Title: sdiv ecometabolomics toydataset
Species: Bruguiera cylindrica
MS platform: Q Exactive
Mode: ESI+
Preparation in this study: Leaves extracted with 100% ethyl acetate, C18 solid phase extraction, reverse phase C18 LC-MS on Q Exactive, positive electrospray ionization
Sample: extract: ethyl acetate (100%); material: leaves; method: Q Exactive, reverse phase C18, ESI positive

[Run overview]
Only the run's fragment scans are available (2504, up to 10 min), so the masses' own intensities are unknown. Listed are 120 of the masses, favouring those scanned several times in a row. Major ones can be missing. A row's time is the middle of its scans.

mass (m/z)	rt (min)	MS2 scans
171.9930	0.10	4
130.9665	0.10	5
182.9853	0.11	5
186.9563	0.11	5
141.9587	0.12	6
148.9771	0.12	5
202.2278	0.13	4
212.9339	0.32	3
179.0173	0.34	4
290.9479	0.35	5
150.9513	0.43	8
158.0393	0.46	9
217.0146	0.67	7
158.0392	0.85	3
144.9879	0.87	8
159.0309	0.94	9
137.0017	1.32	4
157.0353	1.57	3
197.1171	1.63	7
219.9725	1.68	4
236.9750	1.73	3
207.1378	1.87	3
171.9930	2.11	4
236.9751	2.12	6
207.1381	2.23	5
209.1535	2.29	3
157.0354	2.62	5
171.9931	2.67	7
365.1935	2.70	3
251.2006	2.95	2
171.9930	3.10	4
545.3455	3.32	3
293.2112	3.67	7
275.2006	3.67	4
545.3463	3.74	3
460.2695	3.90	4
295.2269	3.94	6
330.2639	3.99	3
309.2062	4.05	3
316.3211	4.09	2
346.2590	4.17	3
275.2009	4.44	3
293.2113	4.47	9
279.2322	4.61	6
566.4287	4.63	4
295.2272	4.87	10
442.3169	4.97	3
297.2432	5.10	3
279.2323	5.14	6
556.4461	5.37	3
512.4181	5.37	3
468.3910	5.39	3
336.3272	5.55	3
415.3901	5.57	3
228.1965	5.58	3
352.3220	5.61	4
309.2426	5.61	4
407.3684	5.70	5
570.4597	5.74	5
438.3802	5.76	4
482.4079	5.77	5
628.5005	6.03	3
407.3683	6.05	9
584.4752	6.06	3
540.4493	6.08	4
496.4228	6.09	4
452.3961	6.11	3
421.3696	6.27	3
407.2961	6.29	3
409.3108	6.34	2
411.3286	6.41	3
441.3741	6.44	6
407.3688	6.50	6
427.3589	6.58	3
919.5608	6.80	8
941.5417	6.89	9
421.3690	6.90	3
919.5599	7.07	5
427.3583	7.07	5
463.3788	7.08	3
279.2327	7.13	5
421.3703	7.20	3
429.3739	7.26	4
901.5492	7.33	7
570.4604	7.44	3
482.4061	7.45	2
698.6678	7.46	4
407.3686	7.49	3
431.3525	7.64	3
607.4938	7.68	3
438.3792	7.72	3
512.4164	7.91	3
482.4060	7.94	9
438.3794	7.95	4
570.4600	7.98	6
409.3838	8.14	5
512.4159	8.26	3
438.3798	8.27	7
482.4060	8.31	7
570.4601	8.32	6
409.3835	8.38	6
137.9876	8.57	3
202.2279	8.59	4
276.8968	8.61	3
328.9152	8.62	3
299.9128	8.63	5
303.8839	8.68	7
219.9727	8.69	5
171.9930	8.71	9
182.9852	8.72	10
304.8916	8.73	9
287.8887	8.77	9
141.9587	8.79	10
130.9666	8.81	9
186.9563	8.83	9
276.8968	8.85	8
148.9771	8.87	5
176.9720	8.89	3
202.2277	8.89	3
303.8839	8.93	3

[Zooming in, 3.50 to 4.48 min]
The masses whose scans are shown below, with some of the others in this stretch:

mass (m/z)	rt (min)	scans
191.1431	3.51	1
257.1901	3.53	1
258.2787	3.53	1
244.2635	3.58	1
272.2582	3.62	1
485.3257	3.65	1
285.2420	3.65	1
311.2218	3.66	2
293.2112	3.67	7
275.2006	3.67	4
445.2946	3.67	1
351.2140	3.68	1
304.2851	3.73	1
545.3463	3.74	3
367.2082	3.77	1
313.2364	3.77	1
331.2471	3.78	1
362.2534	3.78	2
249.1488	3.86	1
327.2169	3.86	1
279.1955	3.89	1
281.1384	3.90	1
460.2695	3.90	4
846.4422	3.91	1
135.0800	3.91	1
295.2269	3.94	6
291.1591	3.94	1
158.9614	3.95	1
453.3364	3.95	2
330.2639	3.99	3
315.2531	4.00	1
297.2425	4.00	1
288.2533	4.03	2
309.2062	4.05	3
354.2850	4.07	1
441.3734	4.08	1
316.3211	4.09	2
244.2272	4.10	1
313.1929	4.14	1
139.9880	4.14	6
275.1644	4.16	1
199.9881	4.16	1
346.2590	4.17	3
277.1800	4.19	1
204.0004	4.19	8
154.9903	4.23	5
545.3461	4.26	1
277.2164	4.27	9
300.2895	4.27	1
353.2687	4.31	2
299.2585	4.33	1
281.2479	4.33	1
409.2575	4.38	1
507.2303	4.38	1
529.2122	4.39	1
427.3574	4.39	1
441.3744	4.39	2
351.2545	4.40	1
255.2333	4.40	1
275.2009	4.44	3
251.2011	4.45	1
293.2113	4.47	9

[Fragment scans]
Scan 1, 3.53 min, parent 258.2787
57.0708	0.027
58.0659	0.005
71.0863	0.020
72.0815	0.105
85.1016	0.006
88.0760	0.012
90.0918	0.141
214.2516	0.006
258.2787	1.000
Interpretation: Likely formula C16H36NO ([M]+, ion C16H36NO+). Confidence 0.96. Likely class: Organonitrogen compounds.
Chance of each structure for C16H36NO [M]+:
0.59 dodecyl-(2-hydroxyethyl)-dimethylazanium, CCCCCCCCCCCC[N+](C)(C)CCO
0.41 something else
Peaks:
m/z 57.0708 C4H9+
m/z 71.0863 C5H11+ (C11H25NO lost)
m/z 72.0815 C4H10N+ (C12H26O lost)
m/z 88.0760 C4H10NO+ (C12H26 lost)
m/z 90.0918 C4H12NO+ (C12H24 lost)
m/z 258.2787 C16H36NO+ precursor

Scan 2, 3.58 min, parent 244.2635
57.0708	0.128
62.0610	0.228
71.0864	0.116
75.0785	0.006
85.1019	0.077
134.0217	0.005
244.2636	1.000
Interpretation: Composition C15H34NO+; not identified further. Confidence 1.00.
Peaks:
m/z 57.0708 C4H9+ (C11H25NO lost)
m/z 62.0610 C2H8NO+ (C13H26 lost)
m/z 71.0864 C5H11+ (C10H23NO lost)
m/z 85.1019 C6H13+ (C9H21NO lost)
m/z 244.2636 C15H34NO+ precursor

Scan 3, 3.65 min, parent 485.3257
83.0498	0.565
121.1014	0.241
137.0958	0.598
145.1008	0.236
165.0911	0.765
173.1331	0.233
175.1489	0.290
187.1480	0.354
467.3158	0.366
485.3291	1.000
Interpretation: Likely formula C30H44O5 ([M+H]+, ion C30H45O5+). Confidence 0.82.
Chance of each structure for C30H44O5 [M+H]+:
0.22 Fupenzic acid, CC1CCC2(C(=O)O)CCC3(C)C(=CCC4C5(C)C=C(O)C(=O)C(C)(C)C5CCC43C)C2C1(C)O
0.10 CC12CCC3C(C)(CCC(O)C3(C)C(=O)O)C1CCC1C(=CC(=O)C3C(C)(C)C(=O)CCC13C)C2 (in silico)
0.03 CC1CCC2(C(=O)O)CCC3(C)C(=CC(=O)C4C5(C)CCC(=O)C(C)(C)C5CCC43C)C2C1(C)O
0.65 something else
Peaks:
m/z 83.0498 C5H7O+
m/z 137.0958 C9H13O+
m/z 145.1008 C11H13+
m/z 165.0911 C10H13O2+
m/z 173.1331 C13H17+
m/z 175.1489 C13H19+
m/z 187.1480 C14H19+
m/z 467.3158 C30H43O4+ (H2O lost)
m/z 485.3291 C30H45O5+ precursor

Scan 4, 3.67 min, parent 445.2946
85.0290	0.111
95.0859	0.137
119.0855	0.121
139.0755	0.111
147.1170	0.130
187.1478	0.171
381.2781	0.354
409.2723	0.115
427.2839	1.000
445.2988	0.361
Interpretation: Tentative composition C27H41O5+. Confidence 0.80.
Peaks:
m/z 85.0290 C4H5O2+
m/z 95.0859 C7H11+
m/z 119.0855 C9H11+
m/z 139.0755 C8H11O2+
m/z 147.1170 C11H15+
m/z 187.1478 C14H19+
m/z 381.2781 C26H37O2+ (CH2O2 + H2O lost)
m/z 427.2839 C27H39O4+ (H2O lost)
m/z 445.2988 C27H41O5+ precursor

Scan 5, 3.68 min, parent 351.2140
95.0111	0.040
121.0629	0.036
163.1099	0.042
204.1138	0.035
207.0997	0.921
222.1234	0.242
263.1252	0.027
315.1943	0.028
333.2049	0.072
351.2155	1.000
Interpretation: Likely formula C18H32O5 ([M+Na]+, ion C18H32NaO5+). Confidence 0.96.
Peaks:
m/z 95.0111 C3H4NaO2+
m/z 163.1099 C9H16NaO+ (C9H16O4 lost)
m/z 207.0997 C10H16NaO3+ (C8H16O2 lost)
m/z 333.2049 C18H30NaO4+ (H2O lost)
m/z 351.2155 C18H32NaO5+ precursor

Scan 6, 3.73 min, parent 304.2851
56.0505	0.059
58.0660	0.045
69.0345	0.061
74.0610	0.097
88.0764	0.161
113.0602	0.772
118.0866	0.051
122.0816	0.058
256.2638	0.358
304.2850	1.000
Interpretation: Composition C17H38NO3+; not identified further. Confidence 0.99. Likely class: Organonitrogen compounds.
Peaks:
m/z 56.0505 C3H6N+
m/z 58.0660 C3H8N+
m/z 69.0345 C4H5O+
m/z 74.0610 C3H8NO+
m/z 88.0764 C4H10NO+
m/z 113.0602 C6H9O2+
m/z 118.0866 C5H12NO2+ (C12H26O lost)
m/z 122.0816 C4H12NO3+ (C13H26 lost)
m/z 256.2638 C16H34NO+ (CH4O2 lost)
m/z 304.2850 C17H38NO3+ precursor

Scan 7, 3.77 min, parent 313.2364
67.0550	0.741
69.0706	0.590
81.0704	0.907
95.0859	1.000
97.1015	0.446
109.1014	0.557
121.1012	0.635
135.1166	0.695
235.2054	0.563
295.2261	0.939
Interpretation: Composition C18H33O4+; not identified further. Confidence 1.00.
Peaks:
m/z 67.0550 C5H7+
m/z 69.0706 C5H9+
m/z 81.0704 C6H9+
m/z 95.0859 C7H11+
m/z 97.1015 C7H13+
m/z 109.1014 C8H13+
m/z 135.1166 C10H15+ (C8H18O4 lost)
m/z 235.2054 C16H27O+ (C2H6O3 lost)

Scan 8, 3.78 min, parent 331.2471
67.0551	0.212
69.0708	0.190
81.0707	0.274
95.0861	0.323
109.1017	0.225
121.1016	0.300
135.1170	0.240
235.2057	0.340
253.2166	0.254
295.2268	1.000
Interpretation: Likely formula C18H34O5 ([M+H]+, ion C18H35O5+). Confidence 0.99.
Peaks:
m/z 67.0551 C5H7+
m/z 69.0708 C5H9+
m/z 81.0707 C6H9+
m/z 95.0861 C7H11+
m/z 109.1017 C8H13+
m/z 135.1170 C10H15+
m/z 235.2057 C16H27O+
m/z 253.2166 C16H29O2+ (C2H6O3 lost)
m/z 295.2268 C18H31O3+ (2 H2O lost)

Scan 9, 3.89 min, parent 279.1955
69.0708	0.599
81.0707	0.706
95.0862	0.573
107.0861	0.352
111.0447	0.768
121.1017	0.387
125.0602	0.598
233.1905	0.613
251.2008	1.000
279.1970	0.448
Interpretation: Composition C17H27O3+; not identified further. Confidence 0.96.
Peaks:
m/z 69.0708 C5H9+
m/z 81.0707 C6H9+ (C11H18O3 lost)
m/z 95.0862 C7H11+ (C10H16O3 lost)
m/z 107.0861 C8H11+ (C9H16O3 lost)
m/z 111.0447 C6H7O2+ (C11H20O lost)
m/z 125.0602 C7H9O2+ (C10H18O lost)
m/z 233.1905 C16H25O+ (CH2O2 lost)
m/z 251.2008 C16H27O2+ (CO lost)
m/z 279.1970 C17H27O3+ precursor

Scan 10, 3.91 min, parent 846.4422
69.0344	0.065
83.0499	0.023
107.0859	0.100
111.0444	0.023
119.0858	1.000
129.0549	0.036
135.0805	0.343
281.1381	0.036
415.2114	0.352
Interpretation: Fragments with one fitting formula: 119.0858 C9H11+, 107.0859 C8H11+, 69.0344 C4H5O+.

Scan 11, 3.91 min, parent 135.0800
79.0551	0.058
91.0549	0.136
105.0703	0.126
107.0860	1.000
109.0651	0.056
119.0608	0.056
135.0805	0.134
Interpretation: Likely formula C9H10O ([M+H]+, ion C9H11O+). Confidence 0.88. Likely class: Benzene and substituted derivatives.
Chance of each structure for C9H10O [M+H]+:
0.15 3,4-Dimethylbenzaldehyde, Cc1ccc(C=O)cc1C
0.07 2,4-Dimethylbenzaldehyde, Cc1ccc(C=O)c(C)c1
0.04 3,5-Dimethylbenzaldehyde, Cc1cc(C)cc(C=O)c1
0.74 something else
Peaks:
m/z 79.0551 C6H7+ (C3H4O lost)
m/z 91.0549 C7H7+ (C2H4O lost)
m/z 105.0703 C8H9+ (CH2O lost)
m/z 107.0860 C8H11+ (CO lost)
m/z 109.0651 C7H9O+ (C2H2 lost)
m/z 135.0805 C9H11O+ precursor

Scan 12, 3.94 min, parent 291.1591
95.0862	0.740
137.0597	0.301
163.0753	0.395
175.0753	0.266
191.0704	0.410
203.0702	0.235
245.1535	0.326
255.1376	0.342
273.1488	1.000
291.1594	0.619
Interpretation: Composition C17H23O4+; not identified further. Confidence 0.99.
Chance of each structure for C17H24O5 [M+H-H2O]+:
0.09 Soudanone E, Cc1c(O)cc(O)c2c1CC(CCCCCC(C)O)OC2=O
0.05 Soudanone F, Cc1c(O)cc(O)c2c1CC(CCCCCCCO)OC2=O
0.86 something else
Peaks:
m/z 95.0862 C7H11+ (C10H12O4 lost)
m/z 137.0597 C8H9O2+ (C9H14O2 lost)
m/z 163.0753 C10H11O2+ (C7H12O2 lost)
m/z 175.0753 C11H11O2+ (C6H12O2 lost)
m/z 191.0704 C11H11O3+ (C6H12O lost)
m/z 203.0702 C12H11O3+ (C5H12O lost)
m/z 245.1535 C16H21O2+ (CH2O2 lost)
m/z 255.1376 C17H19O2+ (2 H2O lost)
m/z 273.1488 C17H21O3+ (H2O lost)
m/z 291.1594 C17H23O4+ precursor

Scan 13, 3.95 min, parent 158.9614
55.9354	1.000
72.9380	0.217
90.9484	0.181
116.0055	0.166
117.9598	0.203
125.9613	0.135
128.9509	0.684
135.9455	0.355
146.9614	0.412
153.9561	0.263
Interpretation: Likely salt cluster ion. Confidence 0.80.

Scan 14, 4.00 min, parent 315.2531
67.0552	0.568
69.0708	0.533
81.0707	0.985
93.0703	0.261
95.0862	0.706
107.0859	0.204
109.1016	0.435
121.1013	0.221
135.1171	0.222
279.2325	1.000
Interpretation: Tentatively the lipid FA 18:1;O2 (C18H34O4, [M+H]+). Confidence 0.54.
Peaks:
m/z 67.0552 C5H7+
m/z 69.0708 C5H9+
m/z 81.0707 C6H9+
m/z 93.0703 C7H9+
m/z 95.0862 C7H11+
m/z 107.0859 C8H11+
m/z 109.1016 C8H13+
m/z 135.1171 C10H15+
m/z 279.2325 C18H31O2+ (2 H2O lost)

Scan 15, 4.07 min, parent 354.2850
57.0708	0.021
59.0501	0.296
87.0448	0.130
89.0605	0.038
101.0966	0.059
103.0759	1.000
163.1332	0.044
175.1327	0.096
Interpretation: Likely formula C17H36O6 ([M+NH4]+, ion C17H40NO6+). Confidence 0.95. Likely class: Organooxygen compounds.
Chance of each structure for C17H36O6 [M+NH4]+:
0.42 CCCCOCCOCCOCOCCOCCOCCCC
0.58 something else
Peaks:
m/z 59.0501 C3H7O+
m/z 87.0448 C4H7O2+
m/z 101.0966 C6H13O+
m/z 103.0759 C5H11O2+
m/z 163.1332 C8H19O3+ (C9H21NO3 lost)
m/z 175.1327 C9H19O3+

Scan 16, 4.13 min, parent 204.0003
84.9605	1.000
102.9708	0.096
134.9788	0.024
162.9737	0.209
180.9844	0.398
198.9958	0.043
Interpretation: Likely inorganic or metal-containing ion. Confidence 0.80.

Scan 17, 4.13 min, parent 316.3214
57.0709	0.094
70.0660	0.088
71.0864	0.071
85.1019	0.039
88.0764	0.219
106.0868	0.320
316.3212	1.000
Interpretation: Composition C19H42NO2+; not identified further. Confidence 1.00.
Peaks:
m/z 57.0709 C4H9+
m/z 71.0864 C5H11+
m/z 85.1019 C6H13+
m/z 316.3212 C19H42NO2+ precursor

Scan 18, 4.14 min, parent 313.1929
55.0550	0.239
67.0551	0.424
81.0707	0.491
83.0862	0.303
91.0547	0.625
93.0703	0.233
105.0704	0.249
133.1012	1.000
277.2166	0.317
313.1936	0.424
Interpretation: Mass differences fit HCl to 277.2166. Fragments with one fitting formula: 133.1012 C10H13+, 105.0704 C8H9+, 93.0703 C7H9+, 91.0547 C7H7+, 83.0862 C6H11+, 81.0707 C6H9+, 67.0551 C5H7+, 55.0550 C4H7+. Often a marker: 91.0547 (benzyl or tropylium); isomers are possible. Candidate ion formulas, none certain: C17H30O3P+ 0.29; C19H25N2O2+ 0.24.

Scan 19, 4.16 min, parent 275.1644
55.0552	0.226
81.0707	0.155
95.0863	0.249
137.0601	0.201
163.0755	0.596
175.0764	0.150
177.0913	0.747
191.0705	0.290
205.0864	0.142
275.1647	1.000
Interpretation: Composition C17H23O3+; not identified further. Confidence 0.99.
Peaks:
m/z 55.0552 C4H7+
m/z 81.0707 C6H9+ (C11H14O3 lost)
m/z 95.0863 C7H11+ (C10H12O3 lost)
m/z 137.0601 C8H9O2+ (C9H14O lost)
m/z 163.0755 C10H11O2+ (C7H12O lost)
m/z 175.0764 C11H11O2+ (C6H12O lost)
m/z 177.0913 C11H13O2+ (C6H10O lost)
m/z 191.0705 C11H11O3+ (C6H12 lost)
m/z 205.0864 C12H13O3+ (C5H10 lost)
m/z 275.1647 C17H23O3+ precursor

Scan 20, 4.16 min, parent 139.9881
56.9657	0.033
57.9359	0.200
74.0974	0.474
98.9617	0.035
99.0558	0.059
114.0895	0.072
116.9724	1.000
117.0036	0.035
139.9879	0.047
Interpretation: Likely inorganic or metal-containing ion. A better scan would help confirm this. Confidence 0.78.

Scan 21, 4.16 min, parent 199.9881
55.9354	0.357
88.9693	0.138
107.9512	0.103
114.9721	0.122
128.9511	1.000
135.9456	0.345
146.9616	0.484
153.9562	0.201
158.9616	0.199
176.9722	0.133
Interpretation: Likely inorganic or metal-containing ion. Confidence 0.80.

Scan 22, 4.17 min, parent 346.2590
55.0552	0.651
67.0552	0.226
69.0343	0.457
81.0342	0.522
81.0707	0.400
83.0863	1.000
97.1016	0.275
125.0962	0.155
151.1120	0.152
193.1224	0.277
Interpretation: Likely formula C18H32O5 ([M+NH4]+, ion C18H36NO5+). Confidence 0.86.
Peaks:
m/z 55.0552 C4H7+
m/z 67.0552 C5H7+
m/z 69.0343 C4H5O+
m/z 81.0342 C5H5O+
m/z 81.0707 C6H9+
m/z 83.0863 C6H11+
m/z 97.1016 C7H13+
m/z 125.0962 C8H13O+
m/z 151.1120 C10H15O+

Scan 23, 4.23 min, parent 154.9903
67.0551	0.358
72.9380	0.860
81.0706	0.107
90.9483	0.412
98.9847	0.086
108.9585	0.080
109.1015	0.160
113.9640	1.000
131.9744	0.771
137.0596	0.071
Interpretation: Probably not a sample metabolite as such: iron adduct ion, FeC4H7N2O+. Confidence 0.95.

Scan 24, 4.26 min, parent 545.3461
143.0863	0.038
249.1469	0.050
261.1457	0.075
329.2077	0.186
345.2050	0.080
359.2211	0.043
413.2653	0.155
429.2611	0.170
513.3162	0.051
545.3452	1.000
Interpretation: Likely formula C30H50O7 ([M+Na]+, ion C30H50NaO7+). Confidence 0.76.
Peaks:
m/z 143.0863 C11H11+
m/z 249.1469 C13H22NaO3+
m/z 261.1457 C14H22NaO3+
m/z 345.2050 C19H30NaO4+
m/z 429.2611 C24H38NaO5+ (C6H12O2 lost)
m/z 545.3452 C30H50NaO7+ precursor

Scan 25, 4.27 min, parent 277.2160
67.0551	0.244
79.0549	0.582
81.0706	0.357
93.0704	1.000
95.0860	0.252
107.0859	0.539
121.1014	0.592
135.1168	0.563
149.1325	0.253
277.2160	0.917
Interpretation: Lipid FA 18:3;O (C18H30O3, [M+H-H2O]+), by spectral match. (fatty acid).
Peaks:
m/z 67.0551 C5H7+
m/z 79.0549 C6H7+ (C12H22O2 lost)
m/z 81.0706 C6H9+ (C12H20O2 lost)
m/z 93.0704 C7H9+ (C11H20O2 lost)
m/z 95.0860 C7H11+ (C11H18O2 lost)
m/z 107.0859 C8H11+ (C10H18O2 lost)
m/z 135.1168 C10H15+ (C8H14O2 lost)
m/z 149.1325 C11H17+ (C7H12O2 lost)
m/z 277.2160 C18H29O2+ precursor

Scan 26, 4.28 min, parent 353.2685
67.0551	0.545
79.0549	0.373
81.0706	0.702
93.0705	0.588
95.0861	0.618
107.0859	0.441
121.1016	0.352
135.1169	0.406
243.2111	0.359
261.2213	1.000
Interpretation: Tentatively the lipid MG 18:3 (C21H36O4, [M+H]+). Confidence 0.51.
Peaks:
m/z 67.0551 C5H7+
m/z 79.0549 C6H7+
m/z 81.0706 C6H9+
m/z 93.0705 C7H9+
m/z 95.0861 C7H11+
m/z 107.0859 C8H11+
m/z 135.1169 C10H15+
m/z 243.2111 C18H27+
m/z 261.2213 C18H29O+ (C3H8O3 lost)

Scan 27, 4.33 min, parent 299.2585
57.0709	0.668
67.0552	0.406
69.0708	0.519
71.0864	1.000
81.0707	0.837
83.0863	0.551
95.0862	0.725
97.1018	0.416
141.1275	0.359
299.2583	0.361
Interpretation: Likely formula C18H34O3 ([M+H]+, ion C18H35O3+). Confidence 0.84. Likely class: Fatty Acyls.
Chance of each structure for C18H34O3 [M+H]+:
0.46 9-Oxooctadecanoic acid, CCCCCCCCCC(=O)CCCCCCCC(=O)O
0.05 10-Oxooctadecanoic acid, CCCCCCCCC(=O)CCCCCCCCC(=O)O
0.04 FA 18:1+1O, CCCCCCCCC1OC1CCCCCCCC(=O)O
0.45 something else
Peaks:
m/z 57.0709 C4H9+
m/z 67.0552 C5H7+
m/z 69.0708 C5H9+
m/z 71.0864 C5H11+
m/z 81.0707 C6H9+
m/z 83.0863 C6H11+
m/z 95.0862 C7H11+
m/z 97.1018 C7H13+
m/z 141.1275 C9H17O+ (C9H18O2 lost)
m/z 299.2583 C18H35O3+ precursor

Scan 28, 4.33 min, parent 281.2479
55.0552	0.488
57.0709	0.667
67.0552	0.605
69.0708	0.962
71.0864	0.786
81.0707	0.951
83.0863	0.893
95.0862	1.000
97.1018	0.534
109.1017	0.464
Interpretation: Appears at about the same time as scan 27, and the two masses fit one molecule, C18H34O3, as [M+H]+ there and [M+H-H2O]+ here. The ion is then C18H33O2+.
Peaks:
m/z 55.0552 C4H7+
m/z 57.0709 C4H9+
m/z 67.0552 C5H7+
m/z 69.0708 C5H9+
m/z 71.0864 C5H11+
m/z 81.0707 C6H9+
m/z 83.0863 C6H11+ (C12H22O2 lost)
m/z 95.0862 C7H11+ (C11H22O2 lost)
m/z 97.1018 C7H13+ (C11H20O2 lost)
m/z 109.1017 C8H13+ (C10H20O2 lost)

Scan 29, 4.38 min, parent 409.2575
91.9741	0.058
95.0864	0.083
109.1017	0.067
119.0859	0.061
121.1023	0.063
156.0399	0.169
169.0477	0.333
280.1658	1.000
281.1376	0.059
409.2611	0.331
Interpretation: Tentative composition C21H38NaO6+. Confidence 0.60.
Peaks:
m/z 95.0864 C7H11+
m/z 109.1017 C8H13+
m/z 119.0859 C9H11+
m/z 169.0477 C6H10NaO4+
m/z 281.1376 C13H22NaO5+ (C8H16O lost)
m/z 409.2611 C21H38NaO6+ precursor

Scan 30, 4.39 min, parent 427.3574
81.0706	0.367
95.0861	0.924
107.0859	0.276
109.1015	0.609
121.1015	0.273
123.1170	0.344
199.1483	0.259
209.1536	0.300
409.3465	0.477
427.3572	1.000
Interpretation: Level 3: related to the [M+H]+ ion of Allobetulin, CC1(C)CCC23CCC4(C)C(CCC5C6(C)CCC(O)C(C)(C)C6CCC54C)C2C1OC3, with -CH4 (-16.0313 Da). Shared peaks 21, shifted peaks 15. That gives C29H46O2 ([M+H]+). The link is tentative.
Peaks:
m/z 81.0706 C6H9+
m/z 95.0861 C7H11+
m/z 107.0859 C8H11+
m/z 109.1015 C8H13+
m/z 123.1170 C9H15+
m/z 199.1483 C15H19+
m/z 409.3465 C29H45O+ (H2O lost)
m/z 427.3572 C29H47O2+ precursor

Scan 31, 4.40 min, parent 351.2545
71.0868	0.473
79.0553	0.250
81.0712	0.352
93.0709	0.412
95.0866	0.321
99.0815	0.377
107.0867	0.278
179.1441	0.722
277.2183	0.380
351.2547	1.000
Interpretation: Composition C21H35O4+; not identified further. Confidence 1.00.
Peaks:
m/z 71.0868 C5H11+
m/z 79.0553 C6H7+
m/z 93.0709 C7H9+
m/z 95.0866 C7H11+
m/z 99.0815 C6H11O+
m/z 107.0867 C8H11+
m/z 179.1441 C12H19O+ (C9H16O3 lost)
m/z 277.2183 C18H29O2+ (C3H6O2 lost)
m/z 351.2547 C21H35O4+ precursor

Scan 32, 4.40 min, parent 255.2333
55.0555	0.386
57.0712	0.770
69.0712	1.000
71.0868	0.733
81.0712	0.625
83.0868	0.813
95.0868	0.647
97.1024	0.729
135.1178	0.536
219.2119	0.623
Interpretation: Composition C16H31O2+; not identified further. Confidence 1.00. Likely class: Fatty Acyls.
Peaks:
m/z 71.0868 C5H11+ (C11H20O2 lost)
m/z 83.0868 C6H11+ (C10H20O2 lost)
m/z 95.0868 C7H11+ (C9H20O2 lost)
m/z 97.1024 C7H13+ (C9H18O2 lost)
m/z 135.1178 C10H15+
m/z 219.2119 C16H27+ (2 H2O lost)

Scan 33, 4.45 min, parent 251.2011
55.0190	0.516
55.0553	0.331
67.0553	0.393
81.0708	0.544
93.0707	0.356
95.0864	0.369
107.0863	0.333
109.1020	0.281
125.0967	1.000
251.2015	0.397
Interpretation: Composition C16H27O2+; not identified further. Confidence 1.00.
Peaks:
m/z 55.0190 C3H3O+ (C13H24O lost)
m/z 55.0553 C4H7+ (C12H20O2 lost)
m/z 67.0553 C5H7+ (C11H20O2 lost)
m/z 81.0708 C6H9+ (C10H18O2 lost)
m/z 93.0707 C7H9+ (C9H18O2 lost)
m/z 95.0864 C7H11+ (C9H16O2 lost)
m/z 107.0863 C8H11+ (C8H16O2 lost)
m/z 109.1020 C8H13+ (C8H14O2 lost)
m/z 125.0967 C8H13O+ (C8H14O lost)
m/z 251.2015 C16H27O2+ precursor

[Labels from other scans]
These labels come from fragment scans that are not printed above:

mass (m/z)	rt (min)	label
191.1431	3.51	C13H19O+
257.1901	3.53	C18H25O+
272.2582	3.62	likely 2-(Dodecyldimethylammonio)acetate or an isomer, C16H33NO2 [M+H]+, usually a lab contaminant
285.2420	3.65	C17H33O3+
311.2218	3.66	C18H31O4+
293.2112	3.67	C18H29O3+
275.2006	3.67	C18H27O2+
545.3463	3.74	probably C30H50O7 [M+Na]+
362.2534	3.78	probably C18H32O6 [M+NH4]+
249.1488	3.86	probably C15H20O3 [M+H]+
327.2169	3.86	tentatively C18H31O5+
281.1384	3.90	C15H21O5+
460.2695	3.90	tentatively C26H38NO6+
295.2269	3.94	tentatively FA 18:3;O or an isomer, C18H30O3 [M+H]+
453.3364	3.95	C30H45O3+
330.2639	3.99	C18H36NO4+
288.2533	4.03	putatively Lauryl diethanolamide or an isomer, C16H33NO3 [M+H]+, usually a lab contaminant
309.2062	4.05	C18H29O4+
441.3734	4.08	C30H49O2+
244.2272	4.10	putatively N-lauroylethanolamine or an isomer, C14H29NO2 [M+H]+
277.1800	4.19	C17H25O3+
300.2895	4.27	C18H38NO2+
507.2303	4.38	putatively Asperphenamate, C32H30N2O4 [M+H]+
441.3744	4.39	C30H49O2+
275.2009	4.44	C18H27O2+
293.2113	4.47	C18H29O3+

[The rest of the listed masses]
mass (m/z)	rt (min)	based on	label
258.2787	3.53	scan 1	probably C16H36NO [M]+
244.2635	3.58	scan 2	C15H34NO+
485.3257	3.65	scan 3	probably C30H44O5 [M+H]+
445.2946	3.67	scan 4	tentatively C27H41O5+
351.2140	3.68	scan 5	probably C18H32O5 [M+Na]+
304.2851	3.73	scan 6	C17H38NO3+
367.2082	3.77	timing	probably [M+Na]+ of the molecule that gives 362.2534 (C18H32O6)
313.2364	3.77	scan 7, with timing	probably [M+H-H2O]+ of the molecule that gives 331.2471 (C18H34O5)
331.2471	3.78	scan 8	probably C18H34O5 [M+H]+
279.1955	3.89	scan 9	C17H27O3+
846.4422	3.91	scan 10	unlabelled
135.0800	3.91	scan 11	probably C9H10O [M+H]+
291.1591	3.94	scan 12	C17H23O4+
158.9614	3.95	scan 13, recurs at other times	probably a salt cluster ion (perhaps background, or a peak's tail)
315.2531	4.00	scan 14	tentatively FA 18:1;O2, C18H34O4 [M+H]+
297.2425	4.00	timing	probably [M+H-H2O]+ of the molecule that gives 315.2531 (tentatively FA 18:1;O2)
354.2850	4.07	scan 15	probably C17H36O6 [M+NH4]+
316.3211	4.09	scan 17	C19H42NO2+
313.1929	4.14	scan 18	unlabelled
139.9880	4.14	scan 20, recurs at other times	probably an inorganic or metal-containing ion (perhaps background, or a peak's tail)
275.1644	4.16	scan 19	C17H23O3+
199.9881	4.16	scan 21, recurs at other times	probably an inorganic or metal-containing ion (perhaps background, or a peak's tail)
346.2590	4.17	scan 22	probably C18H32O5 [M+NH4]+
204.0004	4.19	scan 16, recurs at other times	probably an inorganic or metal-containing ion (perhaps background, or a peak's tail)
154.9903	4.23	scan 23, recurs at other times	probably an iron adduct ion (perhaps background, or a peak's tail)
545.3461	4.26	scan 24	probably C30H50O7 [M+Na]+
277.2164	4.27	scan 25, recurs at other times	putatively FA 18:3;O, C18H30O3 [M+H-H2O]+ (perhaps background, or a peak's tail)
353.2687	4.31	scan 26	tentatively MG 18:3, C21H36O4 [M+H]+
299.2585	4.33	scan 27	probably C18H34O3 [M+H]+
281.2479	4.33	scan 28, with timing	probably [M+H-H2O]+ of the molecule that gives 299.2585 (C18H34O3)
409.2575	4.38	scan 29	tentatively C21H38NaO6+
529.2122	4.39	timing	probably [M+Na]+ of the molecule that gives 507.2303 (putatively Asperphenamate)
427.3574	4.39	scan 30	probably C29H46O2 [M+H]+
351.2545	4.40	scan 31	C21H35O4+
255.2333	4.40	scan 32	C16H31O2+
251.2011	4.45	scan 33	C16H27O2+

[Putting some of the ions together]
- At 3.78 min, 2 masses probably come from one molecule, C18H34O5: 331.2471 [M+H]+ and 313.2364 [M+H-H2O]+.
- At 3.78 min, 2 masses probably come from one molecule, C18H32O6: 362.2534 [M+NH4]+ and 367.2082 [M+Na]+.
- At 4.00 min, 2 masses probably come from one molecule, tentatively FA 18:1;O2 (C18H34O4): 315.2531 [M+H]+ and 297.2425 [M+H-H2O]+.
- At 4.33 min, 2 masses probably come from one molecule, C18H34O3: 299.2585 [M+H]+ and 281.2479 [M+H-H2O]+.
- At 4.38 min, 2 masses probably come from one molecule, putatively Asperphenamate (C32H30N2O4): 507.2303 [M+H]+ and 529.2122 [M+Na]+.